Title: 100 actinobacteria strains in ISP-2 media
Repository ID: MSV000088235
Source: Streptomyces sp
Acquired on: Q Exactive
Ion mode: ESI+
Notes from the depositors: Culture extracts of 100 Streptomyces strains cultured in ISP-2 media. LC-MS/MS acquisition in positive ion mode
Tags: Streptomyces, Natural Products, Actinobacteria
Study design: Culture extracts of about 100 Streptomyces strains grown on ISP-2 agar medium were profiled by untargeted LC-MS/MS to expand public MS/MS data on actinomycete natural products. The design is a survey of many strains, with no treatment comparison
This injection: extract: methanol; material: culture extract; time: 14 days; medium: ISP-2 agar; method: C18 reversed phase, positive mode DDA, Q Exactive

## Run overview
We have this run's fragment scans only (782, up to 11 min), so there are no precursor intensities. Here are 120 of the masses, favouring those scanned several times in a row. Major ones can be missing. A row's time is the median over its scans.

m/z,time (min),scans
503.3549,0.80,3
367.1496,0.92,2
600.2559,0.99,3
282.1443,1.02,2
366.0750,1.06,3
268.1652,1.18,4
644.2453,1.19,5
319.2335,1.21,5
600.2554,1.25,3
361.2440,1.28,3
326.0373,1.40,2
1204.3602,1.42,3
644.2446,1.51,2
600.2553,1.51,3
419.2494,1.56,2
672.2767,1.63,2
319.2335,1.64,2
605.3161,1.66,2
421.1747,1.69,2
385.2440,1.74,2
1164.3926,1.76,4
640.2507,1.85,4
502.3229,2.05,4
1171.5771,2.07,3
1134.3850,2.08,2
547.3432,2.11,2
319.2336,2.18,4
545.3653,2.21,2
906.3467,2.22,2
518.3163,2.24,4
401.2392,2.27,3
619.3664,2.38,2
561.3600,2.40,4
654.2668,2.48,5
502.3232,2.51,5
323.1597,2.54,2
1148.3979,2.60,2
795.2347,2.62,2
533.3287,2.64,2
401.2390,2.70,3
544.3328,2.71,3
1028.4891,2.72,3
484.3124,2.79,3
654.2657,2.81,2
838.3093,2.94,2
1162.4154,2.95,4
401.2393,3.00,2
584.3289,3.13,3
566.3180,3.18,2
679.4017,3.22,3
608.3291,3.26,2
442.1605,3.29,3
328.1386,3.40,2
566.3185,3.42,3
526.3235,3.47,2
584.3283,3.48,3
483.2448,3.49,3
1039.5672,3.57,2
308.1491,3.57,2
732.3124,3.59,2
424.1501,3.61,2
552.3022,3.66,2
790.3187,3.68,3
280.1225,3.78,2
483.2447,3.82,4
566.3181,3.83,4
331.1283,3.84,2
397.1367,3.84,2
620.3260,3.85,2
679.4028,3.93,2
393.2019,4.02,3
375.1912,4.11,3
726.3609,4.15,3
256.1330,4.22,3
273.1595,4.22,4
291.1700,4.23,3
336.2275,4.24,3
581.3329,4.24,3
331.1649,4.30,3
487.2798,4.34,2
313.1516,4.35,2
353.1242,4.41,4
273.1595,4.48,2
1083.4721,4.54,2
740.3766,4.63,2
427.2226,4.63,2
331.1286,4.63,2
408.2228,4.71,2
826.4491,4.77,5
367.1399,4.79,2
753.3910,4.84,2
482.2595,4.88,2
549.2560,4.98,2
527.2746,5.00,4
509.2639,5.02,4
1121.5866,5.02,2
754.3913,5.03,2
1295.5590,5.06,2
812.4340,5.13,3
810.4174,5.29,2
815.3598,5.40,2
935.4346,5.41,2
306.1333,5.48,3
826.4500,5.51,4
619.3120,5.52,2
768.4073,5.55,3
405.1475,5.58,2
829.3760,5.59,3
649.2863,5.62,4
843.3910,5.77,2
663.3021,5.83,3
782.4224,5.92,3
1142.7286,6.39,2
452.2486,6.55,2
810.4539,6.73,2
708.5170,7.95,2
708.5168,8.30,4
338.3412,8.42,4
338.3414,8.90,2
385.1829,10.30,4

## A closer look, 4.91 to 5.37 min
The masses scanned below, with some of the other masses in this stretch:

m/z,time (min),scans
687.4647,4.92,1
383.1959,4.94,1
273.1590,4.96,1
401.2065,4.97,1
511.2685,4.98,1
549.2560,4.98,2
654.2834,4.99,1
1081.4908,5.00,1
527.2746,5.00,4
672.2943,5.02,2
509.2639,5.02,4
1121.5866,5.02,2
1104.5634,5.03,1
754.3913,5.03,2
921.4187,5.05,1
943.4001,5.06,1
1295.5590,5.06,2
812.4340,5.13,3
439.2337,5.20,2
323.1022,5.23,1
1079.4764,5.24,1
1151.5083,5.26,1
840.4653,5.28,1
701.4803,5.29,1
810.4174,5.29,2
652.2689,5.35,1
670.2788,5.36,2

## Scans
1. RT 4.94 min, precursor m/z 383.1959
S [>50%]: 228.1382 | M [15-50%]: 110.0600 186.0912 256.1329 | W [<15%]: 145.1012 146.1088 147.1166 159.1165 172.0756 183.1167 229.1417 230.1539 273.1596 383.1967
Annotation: Ion C22H27N2O4+, likely [M+H]+ of C22H26N2O4; structure open.

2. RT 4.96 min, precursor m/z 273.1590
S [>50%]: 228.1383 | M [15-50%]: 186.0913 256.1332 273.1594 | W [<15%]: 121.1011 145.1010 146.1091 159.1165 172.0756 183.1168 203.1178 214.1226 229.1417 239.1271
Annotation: Ion formula C16H21N2O2+; adduct and structure open. Likely class: Fatty Acyls.

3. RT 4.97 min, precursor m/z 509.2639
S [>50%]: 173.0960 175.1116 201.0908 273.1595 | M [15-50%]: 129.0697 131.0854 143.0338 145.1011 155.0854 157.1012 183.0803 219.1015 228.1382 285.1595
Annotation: Ion formula probably C29H37N2O6+.

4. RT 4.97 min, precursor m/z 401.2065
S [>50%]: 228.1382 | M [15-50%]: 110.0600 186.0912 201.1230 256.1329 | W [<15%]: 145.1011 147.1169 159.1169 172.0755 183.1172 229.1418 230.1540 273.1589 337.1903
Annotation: Ion C22H29N2O5+, likely [M+H]+ of C22H28N2O5; structure open.

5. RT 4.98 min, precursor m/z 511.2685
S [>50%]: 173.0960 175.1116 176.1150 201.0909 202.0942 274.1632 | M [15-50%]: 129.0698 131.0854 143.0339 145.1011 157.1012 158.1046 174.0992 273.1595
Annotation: Small ions: 157.1012 C12H13+, 145.1011 C11H13+, 143.0339 C6H7O4+, 131.0854 C10H11+, 129.0698 C10H9+.

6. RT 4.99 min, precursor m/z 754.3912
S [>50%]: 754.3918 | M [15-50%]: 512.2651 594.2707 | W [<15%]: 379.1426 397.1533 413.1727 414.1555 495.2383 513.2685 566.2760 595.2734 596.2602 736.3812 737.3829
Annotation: Precursor loses H2O to 736.3812.

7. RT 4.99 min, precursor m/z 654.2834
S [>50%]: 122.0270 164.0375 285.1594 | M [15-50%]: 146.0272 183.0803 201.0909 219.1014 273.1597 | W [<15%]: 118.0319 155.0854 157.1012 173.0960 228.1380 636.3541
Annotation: Formula candidates: C34H44N3O8S+, score 0.08. Small ions: 157.1012 C12H13+, 155.0854 C12H11+.

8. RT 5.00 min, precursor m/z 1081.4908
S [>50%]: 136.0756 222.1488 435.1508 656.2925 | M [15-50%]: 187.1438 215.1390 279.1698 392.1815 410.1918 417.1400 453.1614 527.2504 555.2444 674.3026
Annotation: Small ions: 136.0756 C8H10NO+.

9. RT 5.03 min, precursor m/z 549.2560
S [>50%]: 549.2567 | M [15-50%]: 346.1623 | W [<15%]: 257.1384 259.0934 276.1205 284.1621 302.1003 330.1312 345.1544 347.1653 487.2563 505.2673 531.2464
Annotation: Ion formula probably C29H38N2NaO7+. Another ion of the same compound would help confirm this.

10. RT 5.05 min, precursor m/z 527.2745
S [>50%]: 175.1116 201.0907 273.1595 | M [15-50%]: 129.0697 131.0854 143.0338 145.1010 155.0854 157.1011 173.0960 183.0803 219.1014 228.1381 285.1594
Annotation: Ion formula probably C29H39N2O7+.

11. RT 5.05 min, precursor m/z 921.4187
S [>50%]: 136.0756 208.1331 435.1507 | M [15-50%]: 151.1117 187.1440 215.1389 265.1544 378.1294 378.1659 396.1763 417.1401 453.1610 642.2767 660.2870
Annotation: Ion formula probably C41H61N8O16+.
Candidates for C41H60N8O16 [M+H]+, with the chance of each:
  Sarpeptin A, CC(C)CCC=CC=CC(=O)NCC(=O)NCC(=O)NC(C(=O)NC(Cc1ccc(O)cc1)C(=O)NC(C(=O)NC(CC(C)C)C(=O)NC(C(N)=O)C(O)C(=O)O)C(C)O)C(O)C(=O)O: 33%
  other: 67%

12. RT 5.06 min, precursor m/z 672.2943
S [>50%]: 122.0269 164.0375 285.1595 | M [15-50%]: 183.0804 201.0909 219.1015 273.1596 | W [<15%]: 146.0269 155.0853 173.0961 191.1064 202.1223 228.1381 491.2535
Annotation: Formula candidates: C34H46N3O9S+, score 0.16. Small ions: 155.0853 C12H11+.

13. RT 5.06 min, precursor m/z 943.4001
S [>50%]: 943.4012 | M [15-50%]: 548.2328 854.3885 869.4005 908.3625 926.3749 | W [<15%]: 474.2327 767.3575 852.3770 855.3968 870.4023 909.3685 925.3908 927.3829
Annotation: Precursor loses NH3 to 926.3749, H2O to 925.3908, H2O + NH3 to 908.3625, C2H2O3 to 869.4005.

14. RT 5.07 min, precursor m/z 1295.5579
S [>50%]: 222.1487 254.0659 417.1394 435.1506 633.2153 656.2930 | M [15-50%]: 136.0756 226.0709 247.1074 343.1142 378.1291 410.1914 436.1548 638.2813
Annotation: Small ions: 136.0756 C8H10NO+.

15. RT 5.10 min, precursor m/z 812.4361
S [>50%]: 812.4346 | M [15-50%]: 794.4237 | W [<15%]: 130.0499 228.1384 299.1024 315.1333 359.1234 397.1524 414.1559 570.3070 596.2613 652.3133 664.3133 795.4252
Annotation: Small ions: 130.0499 C5H8NO3+.

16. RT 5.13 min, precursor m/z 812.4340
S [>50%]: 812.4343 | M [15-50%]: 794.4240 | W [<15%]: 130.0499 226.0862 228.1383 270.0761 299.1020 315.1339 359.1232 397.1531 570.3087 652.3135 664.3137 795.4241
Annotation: Precursor loses H2O to 794.4240. Small ions: 130.0499 C5H8NO3+.

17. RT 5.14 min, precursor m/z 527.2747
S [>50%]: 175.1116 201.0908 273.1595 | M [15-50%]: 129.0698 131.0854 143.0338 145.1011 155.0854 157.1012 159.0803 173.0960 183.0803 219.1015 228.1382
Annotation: Ion formula probably C29H39N2O7+.

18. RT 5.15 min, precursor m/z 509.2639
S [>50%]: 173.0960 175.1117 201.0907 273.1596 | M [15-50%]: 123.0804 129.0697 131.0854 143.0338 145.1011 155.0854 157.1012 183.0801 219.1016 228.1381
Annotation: Ion formula probably C29H37N2O6+.

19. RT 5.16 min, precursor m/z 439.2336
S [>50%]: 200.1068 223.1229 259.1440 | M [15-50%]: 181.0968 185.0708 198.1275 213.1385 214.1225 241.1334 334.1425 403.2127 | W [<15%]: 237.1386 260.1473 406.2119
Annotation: Ion formula probably C24H31N4O4+.

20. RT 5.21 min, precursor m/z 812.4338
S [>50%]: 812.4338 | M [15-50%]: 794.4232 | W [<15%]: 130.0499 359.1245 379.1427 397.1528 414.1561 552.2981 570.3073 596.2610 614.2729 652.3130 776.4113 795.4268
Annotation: Precursor loses H2O to 794.4232, 2 H2O to 776.4113. Small ions: 130.0499 C5H8NO3+.

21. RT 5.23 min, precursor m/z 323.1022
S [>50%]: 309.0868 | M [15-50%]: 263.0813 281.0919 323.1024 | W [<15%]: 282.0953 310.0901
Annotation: Tentatively COC(=O)c1cc2c([nH]c3ccccc32)c(-c2ccc(CO)o2)n1 (C18H14N2O4, [M+H]+).
Candidates for C18H14N2O4 [M+H]+, with the chance of each:
  COC(=O)c1cc2c([nH]c3ccccc32)c(-c2ccc(CO)o2)n1: 63%
  other: 37%

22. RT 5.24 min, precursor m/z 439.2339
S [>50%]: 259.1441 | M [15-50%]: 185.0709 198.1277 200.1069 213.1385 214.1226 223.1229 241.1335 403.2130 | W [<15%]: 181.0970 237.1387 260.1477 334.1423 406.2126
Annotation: Ion formula probably C24H31N4O4+.

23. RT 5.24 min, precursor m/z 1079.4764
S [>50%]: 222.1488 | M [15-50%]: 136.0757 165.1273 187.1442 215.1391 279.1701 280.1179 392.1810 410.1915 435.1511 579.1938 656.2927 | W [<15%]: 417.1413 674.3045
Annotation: Small ions: 165.1273 C11H17O+, 136.0757 C8H10NO+.

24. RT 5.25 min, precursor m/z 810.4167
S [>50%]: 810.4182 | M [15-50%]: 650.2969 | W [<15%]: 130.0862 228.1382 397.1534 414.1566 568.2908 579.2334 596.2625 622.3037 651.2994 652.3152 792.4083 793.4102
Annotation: Small ions: 130.0862 C6H12NO2+.

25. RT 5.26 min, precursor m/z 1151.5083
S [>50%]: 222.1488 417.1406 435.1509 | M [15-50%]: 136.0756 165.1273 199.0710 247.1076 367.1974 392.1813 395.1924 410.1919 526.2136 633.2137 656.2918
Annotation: Small ions: 165.1273 C11H17O+, 136.0756 C8H10NO+.

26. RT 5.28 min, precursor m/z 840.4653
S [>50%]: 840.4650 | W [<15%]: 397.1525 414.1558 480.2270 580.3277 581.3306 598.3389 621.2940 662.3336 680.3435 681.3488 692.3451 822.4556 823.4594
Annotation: Precursor loses H2O to 822.4556.

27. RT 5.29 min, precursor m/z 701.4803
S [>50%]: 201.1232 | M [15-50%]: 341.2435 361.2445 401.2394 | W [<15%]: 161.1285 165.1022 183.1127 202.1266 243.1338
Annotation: Ion C34H65N6O9+, likely [M+H]+ of C34H64N6O9; structure open. Likely class: Fatty Acyls.
Candidates for C34H64N6O9 [M+H]+, with the chance of each:
  CCC(C)CCCCC(=O)N(O)CCCCCNC(=O)CCC(=O)N(O)CCCCCNC(=O)CCC(=O)N(O)CCCCCNC(C)=O (in silico): 11%
  CCCCCCCCC(=O)N(O)CCCCCNC(=O)CCC(=O)N(O)CCCCCNC(=O)CCC(=O)N(O)CCCCCNC(C)=O (in silico): 3%
  other: 86%

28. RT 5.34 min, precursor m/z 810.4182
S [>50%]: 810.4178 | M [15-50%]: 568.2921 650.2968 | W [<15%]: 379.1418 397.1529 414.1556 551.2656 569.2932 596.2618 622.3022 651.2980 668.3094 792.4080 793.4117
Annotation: Precursor loses H2O to 792.4080.

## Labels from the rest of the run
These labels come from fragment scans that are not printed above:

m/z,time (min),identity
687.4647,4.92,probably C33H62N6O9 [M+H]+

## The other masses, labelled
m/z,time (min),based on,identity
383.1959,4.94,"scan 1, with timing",probably [M+H-H2O]+ of the molecule that gives 401.2065 (C22H28N2O5)
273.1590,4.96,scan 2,C16H21N2O2+
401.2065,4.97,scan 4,probably C22H28N2O5 [M+H]+
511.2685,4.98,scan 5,no label
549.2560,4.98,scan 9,tentatively C29H38N2NaO7+
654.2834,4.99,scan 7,no label
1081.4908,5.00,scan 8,no label
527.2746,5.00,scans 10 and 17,tentatively C29H39N2O7+
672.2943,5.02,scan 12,no label
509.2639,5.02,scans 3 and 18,tentatively C29H37N2O6+
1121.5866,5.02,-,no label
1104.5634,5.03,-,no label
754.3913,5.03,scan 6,no label
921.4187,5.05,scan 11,tentatively C41H61N8O16+
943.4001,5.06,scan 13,no label
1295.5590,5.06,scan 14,no label
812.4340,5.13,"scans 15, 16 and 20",no label
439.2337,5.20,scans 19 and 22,tentatively C24H31N4O4+
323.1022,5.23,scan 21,"tentatively COC(=O)c1cc2c([nH]c3ccccc32)c(-c2ccc(CO)o2)n1, C18H14N2O4 [M+H]+"
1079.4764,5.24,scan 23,no label
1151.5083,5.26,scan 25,no label
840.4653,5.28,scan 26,no label
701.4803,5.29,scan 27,probably C34H64N6O9 [M+H]+
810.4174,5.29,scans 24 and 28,no label
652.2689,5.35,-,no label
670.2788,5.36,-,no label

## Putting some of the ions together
- At 4.97 min, 2 masses probably come from one molecule, C22H28N2O5: 401.2065 [M+H]+ and 383.1959 [M+H-H2O]+.